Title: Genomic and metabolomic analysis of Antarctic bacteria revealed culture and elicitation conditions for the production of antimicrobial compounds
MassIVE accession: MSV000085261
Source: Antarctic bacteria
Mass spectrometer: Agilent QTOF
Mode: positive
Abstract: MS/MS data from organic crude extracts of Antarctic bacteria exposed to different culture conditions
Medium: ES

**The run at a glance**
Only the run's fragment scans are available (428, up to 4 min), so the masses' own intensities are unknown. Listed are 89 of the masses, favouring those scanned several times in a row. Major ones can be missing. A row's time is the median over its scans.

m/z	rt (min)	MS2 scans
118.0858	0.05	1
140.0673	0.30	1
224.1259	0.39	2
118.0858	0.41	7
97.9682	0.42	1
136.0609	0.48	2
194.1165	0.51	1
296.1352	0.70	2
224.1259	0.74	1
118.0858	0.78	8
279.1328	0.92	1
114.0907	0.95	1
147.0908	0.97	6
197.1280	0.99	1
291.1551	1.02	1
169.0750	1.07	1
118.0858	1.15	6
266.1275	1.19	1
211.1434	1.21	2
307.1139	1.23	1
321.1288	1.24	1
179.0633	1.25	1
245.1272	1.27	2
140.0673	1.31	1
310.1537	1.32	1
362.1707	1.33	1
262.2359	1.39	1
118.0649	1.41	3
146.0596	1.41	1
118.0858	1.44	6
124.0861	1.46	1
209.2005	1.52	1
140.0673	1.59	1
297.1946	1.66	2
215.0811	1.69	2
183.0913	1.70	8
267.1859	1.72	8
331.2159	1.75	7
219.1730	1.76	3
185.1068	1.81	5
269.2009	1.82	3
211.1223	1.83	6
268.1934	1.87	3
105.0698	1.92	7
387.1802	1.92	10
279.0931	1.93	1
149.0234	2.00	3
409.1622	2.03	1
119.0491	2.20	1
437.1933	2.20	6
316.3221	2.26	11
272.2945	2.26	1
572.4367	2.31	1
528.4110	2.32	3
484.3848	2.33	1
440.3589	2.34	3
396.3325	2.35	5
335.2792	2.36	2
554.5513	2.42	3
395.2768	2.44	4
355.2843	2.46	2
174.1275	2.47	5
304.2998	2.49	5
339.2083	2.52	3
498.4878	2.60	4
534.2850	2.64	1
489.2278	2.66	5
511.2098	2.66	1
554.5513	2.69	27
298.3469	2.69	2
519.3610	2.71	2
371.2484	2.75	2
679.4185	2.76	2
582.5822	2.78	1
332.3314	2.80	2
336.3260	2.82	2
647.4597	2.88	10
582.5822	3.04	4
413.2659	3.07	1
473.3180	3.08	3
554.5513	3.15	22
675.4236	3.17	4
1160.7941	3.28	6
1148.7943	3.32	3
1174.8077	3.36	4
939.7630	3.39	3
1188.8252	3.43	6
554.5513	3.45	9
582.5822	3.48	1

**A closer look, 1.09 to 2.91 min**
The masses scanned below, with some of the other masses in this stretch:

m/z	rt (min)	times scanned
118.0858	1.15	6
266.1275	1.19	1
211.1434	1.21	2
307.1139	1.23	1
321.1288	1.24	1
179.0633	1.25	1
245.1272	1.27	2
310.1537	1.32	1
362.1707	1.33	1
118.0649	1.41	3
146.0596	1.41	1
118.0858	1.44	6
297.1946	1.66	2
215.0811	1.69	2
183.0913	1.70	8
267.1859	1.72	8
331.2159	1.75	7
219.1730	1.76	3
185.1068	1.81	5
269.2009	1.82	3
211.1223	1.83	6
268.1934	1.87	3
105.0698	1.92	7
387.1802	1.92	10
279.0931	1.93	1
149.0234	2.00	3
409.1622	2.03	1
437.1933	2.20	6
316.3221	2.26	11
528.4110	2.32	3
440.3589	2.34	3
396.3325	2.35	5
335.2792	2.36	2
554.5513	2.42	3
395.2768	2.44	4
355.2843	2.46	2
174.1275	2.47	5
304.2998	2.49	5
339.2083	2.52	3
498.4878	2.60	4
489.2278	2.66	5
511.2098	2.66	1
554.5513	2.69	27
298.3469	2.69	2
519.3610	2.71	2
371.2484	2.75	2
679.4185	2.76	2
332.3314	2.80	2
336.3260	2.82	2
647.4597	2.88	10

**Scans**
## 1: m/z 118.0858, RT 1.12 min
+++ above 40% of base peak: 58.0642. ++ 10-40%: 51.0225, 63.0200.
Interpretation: Composition C5H12NO2+; not identified further. A better scan would help confirm this. (p = 0.96).
Peaks:
m/z 51.0225 C4H3+
m/z 58.0642 C3H8N+

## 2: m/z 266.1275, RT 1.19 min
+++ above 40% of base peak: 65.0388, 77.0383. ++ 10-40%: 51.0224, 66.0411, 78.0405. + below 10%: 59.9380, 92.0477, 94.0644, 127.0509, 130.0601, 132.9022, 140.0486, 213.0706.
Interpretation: Likely formula C16H15N3O ([M+H]+, ion C16H16N3O+). (p = 0.73).
Peaks:
m/z 51.0224 C4H3+
m/z 65.0388 C5H5+
m/z 77.0383 C6H5+
m/z 92.0477 C6H6N+
m/z 94.0644 C6H8N+

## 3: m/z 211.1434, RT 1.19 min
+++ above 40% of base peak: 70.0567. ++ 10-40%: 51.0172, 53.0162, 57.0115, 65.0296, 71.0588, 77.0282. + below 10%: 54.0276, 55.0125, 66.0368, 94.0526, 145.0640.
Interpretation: Ion formula probably C11H19N2O2+. A better scan would help confirm this. Some main peaks are unassigned, so the spectrum may be mixed.

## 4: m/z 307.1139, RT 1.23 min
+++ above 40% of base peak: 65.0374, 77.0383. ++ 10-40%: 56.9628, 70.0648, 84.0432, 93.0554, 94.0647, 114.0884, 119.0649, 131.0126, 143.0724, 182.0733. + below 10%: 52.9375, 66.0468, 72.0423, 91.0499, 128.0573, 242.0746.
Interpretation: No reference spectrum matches. No confident formula. By mass alone: 70.0648 C4H8N+. Often a marker: 70.0648 (proline immonium); isomers are possible.

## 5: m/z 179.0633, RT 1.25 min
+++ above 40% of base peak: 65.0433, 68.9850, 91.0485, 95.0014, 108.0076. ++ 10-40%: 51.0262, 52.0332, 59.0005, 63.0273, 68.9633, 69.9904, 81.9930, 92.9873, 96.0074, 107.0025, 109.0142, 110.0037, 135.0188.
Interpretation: Ion formula probably C9H11N2S+. A better scan would help confirm this. Some main peaks are unassigned, so the spectrum may be mixed.

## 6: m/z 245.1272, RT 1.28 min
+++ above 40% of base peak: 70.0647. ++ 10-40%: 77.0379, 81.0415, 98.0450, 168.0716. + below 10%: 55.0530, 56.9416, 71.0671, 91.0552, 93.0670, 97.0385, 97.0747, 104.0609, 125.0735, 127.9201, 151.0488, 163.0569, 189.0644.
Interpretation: Ion formula probably C14H17N2O2+. (p = 0.86).
Peaks:
m/z 55.0530 C4H7+
m/z 70.0647 C4H8N+
m/z 77.0379 C6H5+
m/z 91.0552 C7H7+
m/z 93.0670 C2H9N2O2+
m/z 97.0385 C4H5N2O+
m/z 97.0747 C5H9N2+
m/z 151.0488 C7H7N2O2+
m/z 189.0644 C10H9N2O2+

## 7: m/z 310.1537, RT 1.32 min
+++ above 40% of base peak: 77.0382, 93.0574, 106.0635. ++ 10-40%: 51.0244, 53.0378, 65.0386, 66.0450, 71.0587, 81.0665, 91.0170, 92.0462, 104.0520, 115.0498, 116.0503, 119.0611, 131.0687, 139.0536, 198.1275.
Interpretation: Likely formula C18H19N3O2 ([M+H]+, ion C18H20N3O2+). (p = 0.80).
Peaks:
m/z 53.0378 C4H5+
m/z 65.0386 C5H5+
m/z 71.0587 C3H7N2+
m/z 77.0382 C6H5+
m/z 106.0635 C7H8N+
m/z 115.0498 C4H7N2O2+
m/z 116.0503 C8H6N+
m/z 119.0611 C7H7N2+
m/z 139.0536 C11H7+
m/z 198.1275 C14H16N+

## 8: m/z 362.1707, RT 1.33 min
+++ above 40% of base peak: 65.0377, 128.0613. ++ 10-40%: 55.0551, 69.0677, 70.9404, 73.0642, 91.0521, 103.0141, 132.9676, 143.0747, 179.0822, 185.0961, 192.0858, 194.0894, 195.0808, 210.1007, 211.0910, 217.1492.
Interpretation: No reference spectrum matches. No confident formula. By mass alone: 55.0551 C4H7+.

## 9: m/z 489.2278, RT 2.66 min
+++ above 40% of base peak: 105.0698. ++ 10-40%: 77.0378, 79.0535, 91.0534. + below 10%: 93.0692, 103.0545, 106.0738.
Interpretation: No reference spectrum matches. Candidate ion formulas, none certain: C21H38NaO11+, score 0.22. By mass alone: 105.0698 C8H9+, 103.0545 C8H7+.

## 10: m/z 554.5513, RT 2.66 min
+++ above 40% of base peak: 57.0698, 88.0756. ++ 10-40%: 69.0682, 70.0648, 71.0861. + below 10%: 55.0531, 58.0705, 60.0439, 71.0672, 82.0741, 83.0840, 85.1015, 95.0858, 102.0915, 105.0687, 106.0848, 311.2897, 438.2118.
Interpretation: Ion formula probably C35H72NO3+. (p = 0.88).
Peaks:
m/z 55.0531 C4H7+
m/z 57.0698 C4H9+
m/z 69.0682 C5H9+
m/z 71.0861 C5H11+
m/z 83.0840 C6H11+
m/z 85.1015 C6H13+
m/z 95.0858 C7H11+
m/z 105.0687 C8H9+

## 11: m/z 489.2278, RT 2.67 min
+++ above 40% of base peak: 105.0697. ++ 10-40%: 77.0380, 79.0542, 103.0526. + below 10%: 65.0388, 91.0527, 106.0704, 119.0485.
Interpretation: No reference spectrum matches. No confident formula. By mass alone: 105.0697 C8H9+, 79.0542 C6H7+.

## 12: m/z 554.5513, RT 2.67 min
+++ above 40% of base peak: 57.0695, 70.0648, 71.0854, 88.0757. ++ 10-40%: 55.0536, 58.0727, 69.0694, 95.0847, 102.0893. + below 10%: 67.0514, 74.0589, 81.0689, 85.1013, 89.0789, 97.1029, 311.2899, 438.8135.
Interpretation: Ion formula probably C35H72NO3+. (p = 0.88).
Peaks:
m/z 55.0536 C4H7+
m/z 57.0695 C4H9+
m/z 69.0694 C5H9+
m/z 71.0854 C5H11+
m/z 81.0689 C6H9+
m/z 85.1013 C6H13+
m/z 95.0847 C7H11+

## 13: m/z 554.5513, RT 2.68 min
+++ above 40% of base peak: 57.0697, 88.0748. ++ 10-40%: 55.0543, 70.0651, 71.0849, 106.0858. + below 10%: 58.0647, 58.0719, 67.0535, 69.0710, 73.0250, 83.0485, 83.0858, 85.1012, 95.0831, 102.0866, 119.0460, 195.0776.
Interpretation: Ion formula probably C35H72NO3+. (p = 0.88).
Peaks:
m/z 55.0543 C4H7+
m/z 57.0697 C4H9+
m/z 67.0535 C5H7+
m/z 69.0710 C5H9+
m/z 71.0849 C5H11+
m/z 83.0485 C5H7O+
m/z 83.0858 C6H11+
m/z 85.1012 C6H13+

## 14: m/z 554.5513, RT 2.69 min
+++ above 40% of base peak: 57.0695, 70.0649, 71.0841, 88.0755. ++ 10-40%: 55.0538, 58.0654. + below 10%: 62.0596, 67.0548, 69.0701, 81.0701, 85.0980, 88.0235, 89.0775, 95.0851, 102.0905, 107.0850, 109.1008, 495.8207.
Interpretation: Ion formula probably C35H72NO3+. (p = 0.88).
Peaks:
m/z 55.0538 C4H7+
m/z 57.0695 C4H9+
m/z 67.0548 C5H7+
m/z 69.0701 C5H9+
m/z 71.0841 C5H11+
m/z 81.0701 C6H9+
m/z 95.0851 C7H11+
m/z 109.1008 C8H13+

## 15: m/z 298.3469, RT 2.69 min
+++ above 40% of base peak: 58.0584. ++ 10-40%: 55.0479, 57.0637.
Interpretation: Ion formula probably C20H44N+. Some main peaks are unassigned, so the spectrum may be mixed.

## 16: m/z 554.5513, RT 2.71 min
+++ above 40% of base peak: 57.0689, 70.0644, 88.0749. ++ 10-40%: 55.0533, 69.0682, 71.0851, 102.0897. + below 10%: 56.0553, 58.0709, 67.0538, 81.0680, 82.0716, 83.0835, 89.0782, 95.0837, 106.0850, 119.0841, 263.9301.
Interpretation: Ion formula probably C35H72NO3+. (p = 0.88).
Peaks:
m/z 55.0533 C4H7+
m/z 57.0689 C4H9+
m/z 67.0538 C5H7+
m/z 69.0682 C5H9+
m/z 71.0851 C5H11+
m/z 81.0680 C6H9+
m/z 95.0837 C7H11+
m/z 119.0841 C9H11+

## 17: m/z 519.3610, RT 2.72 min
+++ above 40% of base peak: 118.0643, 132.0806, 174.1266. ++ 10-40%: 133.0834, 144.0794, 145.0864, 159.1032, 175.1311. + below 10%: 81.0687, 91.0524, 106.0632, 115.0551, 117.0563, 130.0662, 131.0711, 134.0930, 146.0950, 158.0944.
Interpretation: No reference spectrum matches. Candidate ion formulas, none certain: C26H51N2O8+, score 0.12. By mass alone: 132.0806 C9H10N+.

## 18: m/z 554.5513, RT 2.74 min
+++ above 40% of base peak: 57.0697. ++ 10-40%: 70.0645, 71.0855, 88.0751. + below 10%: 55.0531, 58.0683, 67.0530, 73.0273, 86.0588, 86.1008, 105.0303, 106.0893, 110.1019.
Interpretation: Ion formula probably C35H72NO3+. (p = 0.88).
Peaks:
m/z 55.0531 C4H7+
m/z 57.0697 C4H9+
m/z 67.0530 C5H7+
m/z 71.0855 C5H11+
m/z 73.0273 C3H5O2+

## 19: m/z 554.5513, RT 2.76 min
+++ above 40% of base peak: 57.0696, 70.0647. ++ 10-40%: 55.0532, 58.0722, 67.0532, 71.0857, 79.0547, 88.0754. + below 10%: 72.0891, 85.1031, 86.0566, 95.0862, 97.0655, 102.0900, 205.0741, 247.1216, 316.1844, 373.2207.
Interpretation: Ion formula probably C35H72NO3+. (p = 0.88).
Peaks:
m/z 55.0532 C4H7+
m/z 57.0696 C4H9+
m/z 67.0532 C5H7+
m/z 71.0857 C5H11+
m/z 79.0547 C6H7+
m/z 95.0862 C7H11+
m/z 97.0655 C6H9O+

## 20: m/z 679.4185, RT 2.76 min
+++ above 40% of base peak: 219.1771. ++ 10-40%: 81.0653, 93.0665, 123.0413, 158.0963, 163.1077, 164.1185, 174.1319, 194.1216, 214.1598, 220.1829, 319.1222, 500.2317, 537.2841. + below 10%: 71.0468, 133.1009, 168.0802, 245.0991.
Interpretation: Composition C39H60NaO8+; not identified further. Another ion of the same compound would help confirm this. Some main peaks are unassigned, so the spectrum may be mixed.

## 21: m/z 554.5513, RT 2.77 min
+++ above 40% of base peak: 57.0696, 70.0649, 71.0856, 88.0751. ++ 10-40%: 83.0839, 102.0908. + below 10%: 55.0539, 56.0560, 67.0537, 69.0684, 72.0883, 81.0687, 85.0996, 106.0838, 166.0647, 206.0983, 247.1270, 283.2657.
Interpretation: Ion formula probably C35H72NO3+. (p = 0.88).
Peaks:
m/z 55.0539 C4H7+
m/z 57.0696 C4H9+
m/z 67.0537 C5H7+
m/z 69.0684 C5H9+
m/z 71.0856 C5H11+
m/z 81.0687 C6H9+
m/z 83.0839 C6H11+
m/z 85.0996 C6H13+

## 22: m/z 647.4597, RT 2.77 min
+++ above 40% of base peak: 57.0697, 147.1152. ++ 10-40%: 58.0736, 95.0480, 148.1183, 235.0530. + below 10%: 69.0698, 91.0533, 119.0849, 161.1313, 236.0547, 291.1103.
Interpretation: [M+H]+ of C42H63O3P; best candidate, uncertain: Irgafos 168, CC(C)(C)c1ccc(OP(Oc2ccc(C(C)(C)C)cc2C(C)(C)C)Oc2ccc(C(C)(C)C)cc2C(C)(C)C)c(C(C)(C)C)c1. (p = 0.53).
Peaks:
m/z 57.0697 C4H9+
m/z 91.0533 C7H7+
m/z 119.0849 C9H11+
m/z 147.1152 C11H15+
Chance of each structure for C42H63O3P [M+H]+:
Irgafos 168, CC(C)(C)c1ccc(OP(Oc2ccc(C(C)(C)C)cc2C(C)(C)C)Oc2ccc(C(C)(C)C)cc2C(C)(C)C)c(C(C)(C)C)c1 (0.53)
not listed (0.47)

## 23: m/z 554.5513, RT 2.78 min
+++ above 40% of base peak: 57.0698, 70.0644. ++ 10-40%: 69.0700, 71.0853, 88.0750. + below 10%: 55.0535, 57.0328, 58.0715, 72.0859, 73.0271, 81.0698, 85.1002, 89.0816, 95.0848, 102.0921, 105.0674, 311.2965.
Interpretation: Ion formula probably C35H72NO3+. (p = 0.88).
Peaks:
m/z 55.0535 C4H7+
m/z 57.0328 C3H5O+
m/z 57.0698 C4H9+
m/z 69.0700 C5H9+
m/z 71.0853 C5H11+
m/z 73.0271 C3H5O2+
m/z 81.0698 C6H9+
m/z 85.1002 C6H13+
m/z 95.0848 C7H11+

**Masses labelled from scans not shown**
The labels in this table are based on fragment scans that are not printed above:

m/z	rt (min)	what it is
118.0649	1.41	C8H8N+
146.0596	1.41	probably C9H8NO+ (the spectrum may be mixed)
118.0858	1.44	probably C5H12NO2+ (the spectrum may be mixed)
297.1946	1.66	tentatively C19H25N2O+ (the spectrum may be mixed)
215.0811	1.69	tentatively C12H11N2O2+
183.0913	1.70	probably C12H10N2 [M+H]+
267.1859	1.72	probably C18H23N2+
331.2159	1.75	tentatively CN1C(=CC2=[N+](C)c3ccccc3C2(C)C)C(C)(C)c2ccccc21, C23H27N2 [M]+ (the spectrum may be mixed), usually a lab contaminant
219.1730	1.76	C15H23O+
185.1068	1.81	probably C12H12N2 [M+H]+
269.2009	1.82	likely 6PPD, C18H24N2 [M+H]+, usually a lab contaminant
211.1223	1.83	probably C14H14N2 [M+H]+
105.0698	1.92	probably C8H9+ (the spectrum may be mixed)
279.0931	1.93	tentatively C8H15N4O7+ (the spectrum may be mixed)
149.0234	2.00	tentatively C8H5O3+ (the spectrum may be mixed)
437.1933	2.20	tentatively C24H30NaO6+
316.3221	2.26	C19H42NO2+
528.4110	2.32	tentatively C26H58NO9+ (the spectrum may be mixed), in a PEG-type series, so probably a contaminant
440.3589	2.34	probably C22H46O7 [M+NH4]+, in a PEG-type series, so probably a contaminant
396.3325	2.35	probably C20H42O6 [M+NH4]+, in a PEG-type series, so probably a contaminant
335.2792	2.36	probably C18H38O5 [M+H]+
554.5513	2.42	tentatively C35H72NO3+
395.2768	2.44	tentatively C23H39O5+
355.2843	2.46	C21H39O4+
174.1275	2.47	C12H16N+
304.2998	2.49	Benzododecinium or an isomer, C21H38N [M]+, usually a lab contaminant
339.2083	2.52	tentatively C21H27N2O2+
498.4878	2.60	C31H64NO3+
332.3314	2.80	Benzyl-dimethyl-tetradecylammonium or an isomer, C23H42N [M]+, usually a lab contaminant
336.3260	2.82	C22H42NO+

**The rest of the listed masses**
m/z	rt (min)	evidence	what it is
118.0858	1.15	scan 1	probably C5H12NO2+
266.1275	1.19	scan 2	probably C16H15N3O [M+H]+
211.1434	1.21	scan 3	tentatively C11H19N2O2+ (the spectrum may be mixed)
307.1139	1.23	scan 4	unknown
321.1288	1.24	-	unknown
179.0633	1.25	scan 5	tentatively C9H11N2S+ (the spectrum may be mixed)
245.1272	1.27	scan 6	tentatively C14H17N2O2+
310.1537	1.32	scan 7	probably C18H19N3O2 [M+H]+
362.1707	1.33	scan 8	unknown
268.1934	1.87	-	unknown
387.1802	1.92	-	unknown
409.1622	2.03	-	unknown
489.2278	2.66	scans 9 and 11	unknown
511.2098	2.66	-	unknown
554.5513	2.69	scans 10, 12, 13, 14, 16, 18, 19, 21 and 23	tentatively C35H72NO3+
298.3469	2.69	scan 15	tentatively C20H44N+ (the spectrum may be mixed)
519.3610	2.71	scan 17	unknown
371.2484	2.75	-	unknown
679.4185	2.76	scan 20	probably C39H60NaO8+ (the spectrum may be mixed)
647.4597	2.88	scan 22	tentatively Irgafos 168, C42H63O3P [M+H]+, usually a lab contaminant